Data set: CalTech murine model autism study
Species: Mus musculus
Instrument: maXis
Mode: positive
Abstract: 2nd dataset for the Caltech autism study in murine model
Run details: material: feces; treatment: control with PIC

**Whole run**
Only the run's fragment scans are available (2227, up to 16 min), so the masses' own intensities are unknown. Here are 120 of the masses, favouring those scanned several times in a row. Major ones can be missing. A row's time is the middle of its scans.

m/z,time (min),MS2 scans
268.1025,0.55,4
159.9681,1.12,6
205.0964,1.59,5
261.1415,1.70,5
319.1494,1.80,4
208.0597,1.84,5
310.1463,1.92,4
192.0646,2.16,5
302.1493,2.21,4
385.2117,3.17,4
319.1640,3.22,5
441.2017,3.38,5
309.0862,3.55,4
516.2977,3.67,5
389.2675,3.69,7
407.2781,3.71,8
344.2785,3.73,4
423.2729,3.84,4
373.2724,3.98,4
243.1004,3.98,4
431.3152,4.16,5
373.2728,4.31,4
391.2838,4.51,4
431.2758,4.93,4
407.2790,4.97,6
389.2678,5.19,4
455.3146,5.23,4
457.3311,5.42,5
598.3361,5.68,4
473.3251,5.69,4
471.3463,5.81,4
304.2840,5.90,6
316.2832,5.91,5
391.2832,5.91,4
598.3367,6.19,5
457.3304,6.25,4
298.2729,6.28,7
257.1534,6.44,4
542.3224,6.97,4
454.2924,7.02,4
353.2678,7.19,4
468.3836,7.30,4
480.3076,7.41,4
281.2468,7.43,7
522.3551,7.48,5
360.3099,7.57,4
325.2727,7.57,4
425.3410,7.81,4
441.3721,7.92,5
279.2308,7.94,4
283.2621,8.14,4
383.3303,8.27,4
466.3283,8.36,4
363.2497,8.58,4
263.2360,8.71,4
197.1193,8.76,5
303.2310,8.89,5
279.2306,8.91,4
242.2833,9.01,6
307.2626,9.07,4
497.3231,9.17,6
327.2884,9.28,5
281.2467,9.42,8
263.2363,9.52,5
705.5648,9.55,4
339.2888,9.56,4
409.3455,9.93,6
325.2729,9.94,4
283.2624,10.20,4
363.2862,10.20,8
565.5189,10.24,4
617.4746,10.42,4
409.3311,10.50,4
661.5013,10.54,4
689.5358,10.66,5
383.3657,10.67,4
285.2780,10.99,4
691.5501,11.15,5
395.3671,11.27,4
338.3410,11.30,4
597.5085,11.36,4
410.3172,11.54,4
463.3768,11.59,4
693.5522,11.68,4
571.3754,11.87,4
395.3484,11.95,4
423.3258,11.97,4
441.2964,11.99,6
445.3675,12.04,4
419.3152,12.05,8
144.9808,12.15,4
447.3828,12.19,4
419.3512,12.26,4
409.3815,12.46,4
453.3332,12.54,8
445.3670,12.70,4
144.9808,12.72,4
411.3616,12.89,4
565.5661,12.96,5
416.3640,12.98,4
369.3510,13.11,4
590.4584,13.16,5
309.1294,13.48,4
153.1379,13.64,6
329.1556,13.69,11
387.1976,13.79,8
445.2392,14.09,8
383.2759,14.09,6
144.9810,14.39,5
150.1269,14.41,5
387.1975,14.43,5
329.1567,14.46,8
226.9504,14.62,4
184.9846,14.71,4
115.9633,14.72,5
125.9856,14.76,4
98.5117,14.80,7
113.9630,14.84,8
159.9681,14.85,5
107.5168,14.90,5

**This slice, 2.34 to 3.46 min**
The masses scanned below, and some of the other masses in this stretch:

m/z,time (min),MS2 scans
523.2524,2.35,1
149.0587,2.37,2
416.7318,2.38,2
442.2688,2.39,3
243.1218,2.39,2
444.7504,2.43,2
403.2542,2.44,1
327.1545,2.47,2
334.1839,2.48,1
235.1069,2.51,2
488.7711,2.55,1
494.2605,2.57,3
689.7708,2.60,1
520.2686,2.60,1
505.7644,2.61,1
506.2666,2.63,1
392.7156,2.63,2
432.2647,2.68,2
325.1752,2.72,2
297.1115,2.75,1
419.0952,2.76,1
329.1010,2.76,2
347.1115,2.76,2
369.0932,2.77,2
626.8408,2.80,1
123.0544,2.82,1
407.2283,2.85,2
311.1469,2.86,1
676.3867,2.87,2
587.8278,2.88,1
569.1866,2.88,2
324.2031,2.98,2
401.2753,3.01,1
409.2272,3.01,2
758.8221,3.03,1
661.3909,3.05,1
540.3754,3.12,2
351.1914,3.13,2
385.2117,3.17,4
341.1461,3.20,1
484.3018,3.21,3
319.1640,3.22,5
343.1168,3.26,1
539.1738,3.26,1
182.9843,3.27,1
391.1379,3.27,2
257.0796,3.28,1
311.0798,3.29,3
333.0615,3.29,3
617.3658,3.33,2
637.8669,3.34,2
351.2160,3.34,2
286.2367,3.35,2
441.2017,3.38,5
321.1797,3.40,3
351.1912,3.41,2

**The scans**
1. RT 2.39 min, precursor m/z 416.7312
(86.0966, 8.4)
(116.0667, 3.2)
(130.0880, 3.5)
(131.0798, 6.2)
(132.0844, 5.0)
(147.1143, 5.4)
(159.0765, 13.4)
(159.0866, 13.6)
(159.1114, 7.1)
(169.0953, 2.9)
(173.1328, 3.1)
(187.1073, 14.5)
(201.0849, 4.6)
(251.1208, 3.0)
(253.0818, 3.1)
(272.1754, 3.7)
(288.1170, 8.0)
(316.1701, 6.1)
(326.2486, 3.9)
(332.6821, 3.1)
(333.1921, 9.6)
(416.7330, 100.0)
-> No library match. Formula: undetermined. By mass alone: 86.0966 C5H12N+. Possible markers: 86.0966 (leucine or isoleucine immonium).

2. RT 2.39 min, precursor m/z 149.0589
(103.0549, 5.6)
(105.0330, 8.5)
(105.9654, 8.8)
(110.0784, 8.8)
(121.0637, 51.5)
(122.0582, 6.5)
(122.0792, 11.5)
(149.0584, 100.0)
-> Likely formula C9H8O2 ([M+H]+, ion C9H9O2+). Estimated probability 0.82.
Annotated peaks:
105.0330 = C7H5O+ (loss of C2H4O)
121.0637 = C8H9O+ (loss of CO)
149.0584 = C9H9O2+ (precursor)

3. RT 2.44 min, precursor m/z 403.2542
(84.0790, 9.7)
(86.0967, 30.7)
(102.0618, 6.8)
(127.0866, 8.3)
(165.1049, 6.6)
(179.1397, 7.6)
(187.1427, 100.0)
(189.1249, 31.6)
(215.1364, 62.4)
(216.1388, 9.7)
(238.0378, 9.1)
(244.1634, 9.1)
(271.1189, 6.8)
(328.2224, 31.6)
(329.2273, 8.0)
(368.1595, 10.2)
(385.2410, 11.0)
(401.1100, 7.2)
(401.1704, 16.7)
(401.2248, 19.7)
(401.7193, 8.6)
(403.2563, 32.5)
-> Tentative composition C18H35N4O6+. Estimated probability 0.80.
Annotated peaks:
86.0967 = C5H12N+
127.0866 = C6H11N2O+
187.1427 = C9H19N2O2+
189.1249 = C11H15N3+•
244.1634 = C11H22N3O3+
328.2224 = C16H30N3O4+ (loss of C2H5NO2)
385.2410 = C18H33N4O5+ (loss of H2O)
403.2563 = C18H35N4O6+ (precursor)

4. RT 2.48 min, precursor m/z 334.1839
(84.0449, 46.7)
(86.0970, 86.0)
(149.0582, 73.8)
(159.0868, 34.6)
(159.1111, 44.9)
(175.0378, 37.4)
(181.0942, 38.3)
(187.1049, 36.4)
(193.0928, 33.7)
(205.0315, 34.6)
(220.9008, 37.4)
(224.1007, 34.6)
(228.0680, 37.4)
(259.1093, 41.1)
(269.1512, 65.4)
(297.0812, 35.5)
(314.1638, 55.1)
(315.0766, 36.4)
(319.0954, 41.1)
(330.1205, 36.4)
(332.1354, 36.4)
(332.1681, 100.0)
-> Tentative composition C15H28NO7+. This spectrum alone may not be enough to confirm it. Much of the strong signal is not assigned to this ion.

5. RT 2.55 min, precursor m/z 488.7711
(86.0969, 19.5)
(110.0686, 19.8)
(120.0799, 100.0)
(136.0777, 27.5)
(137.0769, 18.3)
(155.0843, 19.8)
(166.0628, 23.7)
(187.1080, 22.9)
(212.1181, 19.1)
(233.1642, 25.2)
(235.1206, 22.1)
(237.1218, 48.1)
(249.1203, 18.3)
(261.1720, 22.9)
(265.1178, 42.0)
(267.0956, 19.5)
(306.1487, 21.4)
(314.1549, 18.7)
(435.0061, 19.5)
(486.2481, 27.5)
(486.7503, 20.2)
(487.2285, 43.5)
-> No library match. Formula: undetermined. By mass alone: 155.0843 C12H11+, 120.0799 C8H10N+, 86.0969 C5H12N+. Possible markers: 120.0799 (phenylalanine immonium), 86.0969 (leucine or isoleucine immonium).

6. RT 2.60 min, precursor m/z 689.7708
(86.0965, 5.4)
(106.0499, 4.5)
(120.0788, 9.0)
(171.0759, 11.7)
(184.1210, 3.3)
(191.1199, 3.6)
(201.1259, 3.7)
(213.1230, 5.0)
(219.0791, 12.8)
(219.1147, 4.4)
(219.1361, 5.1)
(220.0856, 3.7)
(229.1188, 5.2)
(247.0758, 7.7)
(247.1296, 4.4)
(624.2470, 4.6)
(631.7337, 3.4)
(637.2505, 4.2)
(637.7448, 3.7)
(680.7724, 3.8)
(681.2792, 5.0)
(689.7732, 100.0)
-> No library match. Formula: undetermined. By mass alone: 106.0499 C3H8NO3+, 86.0965 C5H12N+. Possible markers: 86.0965 (leucine or isoleucine immonium).

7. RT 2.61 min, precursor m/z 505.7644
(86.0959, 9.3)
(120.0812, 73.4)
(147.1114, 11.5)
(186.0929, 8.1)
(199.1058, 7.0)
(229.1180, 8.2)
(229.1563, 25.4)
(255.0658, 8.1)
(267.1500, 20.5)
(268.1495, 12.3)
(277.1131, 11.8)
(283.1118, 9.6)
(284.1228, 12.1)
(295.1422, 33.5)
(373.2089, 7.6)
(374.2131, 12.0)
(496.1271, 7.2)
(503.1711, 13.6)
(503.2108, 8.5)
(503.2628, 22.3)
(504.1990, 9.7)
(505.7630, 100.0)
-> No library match. Formula: undetermined. By mass alone: 147.1114 C6H15N2O2+, 86.0959 C5H12N+.

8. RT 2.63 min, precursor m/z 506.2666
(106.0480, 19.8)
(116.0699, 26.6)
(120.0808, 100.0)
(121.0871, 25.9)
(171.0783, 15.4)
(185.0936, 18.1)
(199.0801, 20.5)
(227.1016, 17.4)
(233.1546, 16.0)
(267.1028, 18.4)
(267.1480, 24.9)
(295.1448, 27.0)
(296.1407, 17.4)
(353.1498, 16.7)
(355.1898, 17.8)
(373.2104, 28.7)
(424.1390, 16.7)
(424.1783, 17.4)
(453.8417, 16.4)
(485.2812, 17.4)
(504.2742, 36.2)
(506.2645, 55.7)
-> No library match. Formula: undetermined. By mass alone: 120.0808 C8H10N+, 116.0699 C5H10NO2+. Possible markers: 120.0808 (phenylalanine immonium).

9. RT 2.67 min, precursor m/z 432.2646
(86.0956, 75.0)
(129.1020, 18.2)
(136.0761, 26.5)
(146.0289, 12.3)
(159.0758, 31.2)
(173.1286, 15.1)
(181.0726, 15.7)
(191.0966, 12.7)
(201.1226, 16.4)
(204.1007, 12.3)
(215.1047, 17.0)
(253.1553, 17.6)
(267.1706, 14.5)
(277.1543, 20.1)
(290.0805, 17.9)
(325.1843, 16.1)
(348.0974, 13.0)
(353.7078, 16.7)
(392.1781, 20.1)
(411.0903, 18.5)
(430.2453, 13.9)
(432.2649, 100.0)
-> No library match. Formula: undetermined. By mass alone: 159.0758 C6H11N2O3+, 129.1020 C6H13N2O+, 86.0956 C5H12N+. Possible markers: 86.0956 (leucine or isoleucine immonium).

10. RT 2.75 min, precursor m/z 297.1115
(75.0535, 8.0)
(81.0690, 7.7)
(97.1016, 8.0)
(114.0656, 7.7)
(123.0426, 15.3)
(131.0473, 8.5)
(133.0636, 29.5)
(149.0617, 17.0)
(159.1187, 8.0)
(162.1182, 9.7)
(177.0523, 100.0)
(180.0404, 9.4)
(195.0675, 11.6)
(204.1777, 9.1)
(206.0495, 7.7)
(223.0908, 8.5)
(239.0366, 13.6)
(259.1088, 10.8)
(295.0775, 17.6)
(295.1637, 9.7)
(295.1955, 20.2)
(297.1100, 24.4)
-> Tentative composition C18H17O4+. Another ion of the same compound would help confirm this. Much of the strong signal is not assigned to this ion.

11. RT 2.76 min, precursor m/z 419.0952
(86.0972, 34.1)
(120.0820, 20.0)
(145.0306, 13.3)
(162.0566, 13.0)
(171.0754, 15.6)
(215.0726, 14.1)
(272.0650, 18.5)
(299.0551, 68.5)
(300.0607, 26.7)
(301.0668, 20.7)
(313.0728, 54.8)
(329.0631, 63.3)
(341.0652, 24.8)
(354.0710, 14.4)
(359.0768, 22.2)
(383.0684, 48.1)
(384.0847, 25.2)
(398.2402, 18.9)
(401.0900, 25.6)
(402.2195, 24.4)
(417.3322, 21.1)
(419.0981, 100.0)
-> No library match. Formula: undetermined. By mass alone: 171.0754 C7H11N2O3+.

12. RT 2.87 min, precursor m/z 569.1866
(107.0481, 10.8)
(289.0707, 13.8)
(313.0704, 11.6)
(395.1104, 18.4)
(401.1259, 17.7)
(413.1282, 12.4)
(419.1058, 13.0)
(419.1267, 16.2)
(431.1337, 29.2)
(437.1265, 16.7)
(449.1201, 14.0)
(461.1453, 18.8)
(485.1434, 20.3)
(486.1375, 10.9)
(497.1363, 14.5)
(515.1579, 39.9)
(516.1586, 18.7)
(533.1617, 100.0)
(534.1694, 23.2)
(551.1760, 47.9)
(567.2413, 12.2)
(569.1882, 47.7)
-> Tentative composition C26H33O14+. Estimated probability 0.83.
Annotated peaks:
107.0481 = C7H7O+
289.0707 = C15H13O6+
313.0704 = C17H13O6+
401.1259 = C14H25O13+
413.1282 = C15H25O13+
431.1337 = C22H23O9+
437.1265 = C17H25O13+
449.1201 = C25H21O8+
485.1434 = C25H25O10+
533.1617 = C26H29O12+ (loss of 2 H2O)
534.1694 = C26H30O12+•
551.1760 = C26H31O13+ (loss of H2O)
569.1882 = C26H33O14+ (precursor)

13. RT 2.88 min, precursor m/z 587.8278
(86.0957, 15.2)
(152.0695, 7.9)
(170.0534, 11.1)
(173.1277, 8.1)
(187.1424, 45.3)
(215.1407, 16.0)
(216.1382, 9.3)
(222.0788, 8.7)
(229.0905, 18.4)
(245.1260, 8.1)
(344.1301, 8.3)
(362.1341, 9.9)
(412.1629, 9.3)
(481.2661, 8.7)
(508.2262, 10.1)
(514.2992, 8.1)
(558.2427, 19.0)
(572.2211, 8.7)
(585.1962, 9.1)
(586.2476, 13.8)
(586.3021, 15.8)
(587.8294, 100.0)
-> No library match. Formula: undetermined. By mass alone: 86.0957 C5H12N+. Possible markers: 86.0957 (leucine or isoleucine immonium).

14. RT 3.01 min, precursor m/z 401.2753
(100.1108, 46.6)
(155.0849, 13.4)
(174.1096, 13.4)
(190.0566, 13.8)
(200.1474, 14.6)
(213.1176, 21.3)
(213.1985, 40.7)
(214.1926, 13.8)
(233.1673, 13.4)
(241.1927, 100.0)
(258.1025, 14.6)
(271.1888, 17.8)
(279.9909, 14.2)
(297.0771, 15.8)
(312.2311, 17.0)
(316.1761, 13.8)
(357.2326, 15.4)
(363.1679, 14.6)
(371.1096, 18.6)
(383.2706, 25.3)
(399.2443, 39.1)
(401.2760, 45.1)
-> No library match. Formula: undetermined. By mass alone: 155.0849 C12H11+, 100.1108 C6H14N+.

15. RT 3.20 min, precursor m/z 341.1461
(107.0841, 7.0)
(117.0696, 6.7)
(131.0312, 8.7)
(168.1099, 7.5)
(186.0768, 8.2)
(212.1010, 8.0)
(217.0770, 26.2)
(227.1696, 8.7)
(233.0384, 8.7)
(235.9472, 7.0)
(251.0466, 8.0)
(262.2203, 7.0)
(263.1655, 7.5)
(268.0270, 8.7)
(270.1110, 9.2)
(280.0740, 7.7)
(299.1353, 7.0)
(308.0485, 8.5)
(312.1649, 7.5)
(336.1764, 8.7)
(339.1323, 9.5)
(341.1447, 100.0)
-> Ion formula C17H22N2NaO4+; adduct and structure open. Another ion of the same compound would help confirm this.

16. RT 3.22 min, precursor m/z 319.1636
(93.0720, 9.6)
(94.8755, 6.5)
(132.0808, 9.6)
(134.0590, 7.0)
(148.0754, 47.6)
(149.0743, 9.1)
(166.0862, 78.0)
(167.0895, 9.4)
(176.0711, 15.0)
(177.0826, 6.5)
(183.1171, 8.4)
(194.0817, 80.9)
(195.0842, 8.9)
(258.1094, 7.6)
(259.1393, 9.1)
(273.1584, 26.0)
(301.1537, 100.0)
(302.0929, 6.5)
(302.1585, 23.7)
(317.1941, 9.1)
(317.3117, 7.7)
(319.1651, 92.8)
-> Likely formula C17H22N2O4 ([M+H]+, ion C17H23N2O4+). This scan alone may not settle the call. Estimated probability 0.72.
Annotated peaks:
132.0808 = C9H10N+
134.0590 = C8H8NO+
148.0754 = C9H10NO+
166.0862 = C9H12NO2+
273.1584 = C16H21N2O2+ (loss of CH2O2)
301.1537 = C17H21N2O3+ (loss of H2O)
319.1651 = C17H23N2O4+ (precursor)

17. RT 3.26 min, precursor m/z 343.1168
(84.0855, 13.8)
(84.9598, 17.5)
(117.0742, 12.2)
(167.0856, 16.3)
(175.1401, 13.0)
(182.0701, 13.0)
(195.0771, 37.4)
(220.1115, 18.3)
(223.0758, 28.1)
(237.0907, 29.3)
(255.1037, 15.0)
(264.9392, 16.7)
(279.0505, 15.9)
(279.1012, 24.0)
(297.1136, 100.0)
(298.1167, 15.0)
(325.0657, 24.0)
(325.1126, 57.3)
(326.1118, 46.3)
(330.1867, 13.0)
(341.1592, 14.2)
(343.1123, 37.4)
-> Tentative composition C19H19O6+. Much of the strong signal is not assigned to this ion.

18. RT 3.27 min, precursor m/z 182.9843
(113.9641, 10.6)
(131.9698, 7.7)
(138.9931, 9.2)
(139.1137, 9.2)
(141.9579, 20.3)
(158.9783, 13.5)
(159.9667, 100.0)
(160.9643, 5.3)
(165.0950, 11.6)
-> Likely inorganic or metal-containing ion. Estimated probability 0.80.

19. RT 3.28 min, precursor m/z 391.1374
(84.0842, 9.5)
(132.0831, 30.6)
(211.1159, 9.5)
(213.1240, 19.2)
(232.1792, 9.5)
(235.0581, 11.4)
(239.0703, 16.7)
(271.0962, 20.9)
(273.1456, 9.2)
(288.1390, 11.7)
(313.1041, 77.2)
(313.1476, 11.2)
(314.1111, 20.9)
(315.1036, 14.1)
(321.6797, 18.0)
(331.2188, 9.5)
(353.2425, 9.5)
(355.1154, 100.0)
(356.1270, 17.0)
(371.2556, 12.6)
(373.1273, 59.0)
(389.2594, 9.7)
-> Likely formula C20H22O8 ([M+H]+, ion C20H23O8+). Estimated probability 0.76.
Annotated peaks:
235.0581 = C12H11O5+
239.0703 = C15H11O3+
271.0962 = C16H15O4+
313.1041 = C18H17O5+ (loss of C2H6O3)
355.1154 = C20H19O6+ (loss of 2 H2O)
373.1273 = C20H21O7+ (loss of H2O)

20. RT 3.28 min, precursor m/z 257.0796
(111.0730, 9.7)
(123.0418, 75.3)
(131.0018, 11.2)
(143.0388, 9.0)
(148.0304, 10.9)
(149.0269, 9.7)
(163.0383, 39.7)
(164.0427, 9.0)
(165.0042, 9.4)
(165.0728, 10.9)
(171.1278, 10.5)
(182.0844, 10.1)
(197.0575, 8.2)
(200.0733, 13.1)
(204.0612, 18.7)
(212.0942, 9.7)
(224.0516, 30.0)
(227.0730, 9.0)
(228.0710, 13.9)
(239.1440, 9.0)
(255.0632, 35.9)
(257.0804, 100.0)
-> Tentative composition C15H13O4+.

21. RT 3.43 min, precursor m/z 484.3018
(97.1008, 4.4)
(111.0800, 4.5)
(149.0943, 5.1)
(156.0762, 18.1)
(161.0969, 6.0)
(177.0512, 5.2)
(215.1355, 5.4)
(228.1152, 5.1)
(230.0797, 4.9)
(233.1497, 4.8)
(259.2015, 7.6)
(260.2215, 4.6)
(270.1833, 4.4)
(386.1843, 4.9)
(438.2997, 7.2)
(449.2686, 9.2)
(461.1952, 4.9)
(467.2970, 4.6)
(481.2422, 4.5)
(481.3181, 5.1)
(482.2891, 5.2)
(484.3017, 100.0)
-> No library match. Formula: undetermined. By mass alone: 111.0800 C7H11O+, 97.1008 C7H13+.

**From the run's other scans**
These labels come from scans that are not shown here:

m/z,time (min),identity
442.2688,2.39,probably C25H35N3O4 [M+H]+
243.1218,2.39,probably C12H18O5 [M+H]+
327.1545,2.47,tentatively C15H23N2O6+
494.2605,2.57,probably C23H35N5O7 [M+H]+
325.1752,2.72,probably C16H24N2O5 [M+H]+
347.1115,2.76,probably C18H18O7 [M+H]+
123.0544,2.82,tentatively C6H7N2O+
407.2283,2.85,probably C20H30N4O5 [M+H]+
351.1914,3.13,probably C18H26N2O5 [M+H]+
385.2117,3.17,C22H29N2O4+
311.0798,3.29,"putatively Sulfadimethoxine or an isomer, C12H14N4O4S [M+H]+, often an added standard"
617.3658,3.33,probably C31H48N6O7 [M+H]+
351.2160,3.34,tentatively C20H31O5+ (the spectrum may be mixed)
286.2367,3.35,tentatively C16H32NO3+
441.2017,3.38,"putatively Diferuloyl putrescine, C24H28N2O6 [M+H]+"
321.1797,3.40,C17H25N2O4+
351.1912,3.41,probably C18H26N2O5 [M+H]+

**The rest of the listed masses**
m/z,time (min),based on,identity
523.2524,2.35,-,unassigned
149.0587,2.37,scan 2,probably C9H8O2 [M+H]+
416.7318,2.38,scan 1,unassigned
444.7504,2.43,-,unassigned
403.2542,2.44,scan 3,tentatively C18H35N4O6+
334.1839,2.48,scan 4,tentatively C15H28NO7+ (the spectrum may be mixed)
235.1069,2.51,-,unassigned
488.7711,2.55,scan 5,unassigned
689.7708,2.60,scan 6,unassigned
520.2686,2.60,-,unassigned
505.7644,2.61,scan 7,unassigned
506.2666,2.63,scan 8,unassigned
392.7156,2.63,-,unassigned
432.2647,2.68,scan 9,unassigned
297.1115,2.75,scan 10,tentatively C18H17O4+ (the spectrum may be mixed)
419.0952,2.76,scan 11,unassigned
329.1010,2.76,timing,probably [M+H-H2O]+ of the molecule that gives 347.1115 (C18H18O7)
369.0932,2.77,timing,probably [M+Na]+ of the molecule that gives 347.1115 (C18H18O7)
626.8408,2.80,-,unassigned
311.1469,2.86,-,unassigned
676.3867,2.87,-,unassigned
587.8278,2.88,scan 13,unassigned
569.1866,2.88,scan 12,tentatively C26H33O14+
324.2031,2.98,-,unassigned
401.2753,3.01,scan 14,unassigned
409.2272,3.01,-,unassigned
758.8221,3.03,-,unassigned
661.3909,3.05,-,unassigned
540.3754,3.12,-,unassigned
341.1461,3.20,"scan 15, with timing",probably [M+Na]+ of the molecule that gives 319.1640 (C17H22N2O4)
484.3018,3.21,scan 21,unassigned
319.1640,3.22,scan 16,probably C17H22N2O4 [M+H]+
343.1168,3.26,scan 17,tentatively C19H19O6+ (the spectrum may be mixed)
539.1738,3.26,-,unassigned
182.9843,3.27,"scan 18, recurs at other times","probably an inorganic or metal-containing ion (perhaps background, or a peak's tail)"
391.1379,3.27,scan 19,probably C20H22O8 [M+H]+
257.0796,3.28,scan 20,tentatively C15H13O4+
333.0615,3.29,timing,"probably [M+Na]+ of the molecule that gives 311.0798 (putatively Sulfadimethoxine or an isomer), often an added standard"
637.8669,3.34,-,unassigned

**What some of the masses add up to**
- At 2.76 min, 3 masses probably come from one molecule, C18H18O7: 347.1115 [M+H]+, 369.0932 [M+Na]+ and 329.1010 [M+H-H2O]+.
- At 3.22 min, 2 masses probably come from one molecule, C17H22N2O4: 319.1640 [M+H]+ and 341.1461 [M+Na]+.
- At 3.29 min, 2 masses probably come from one molecule, putatively Sulfadimethoxine or an isomer (C12H14N4O4S), often an added standard: 311.0798 [M+H]+ and 333.0615 [M+Na]+.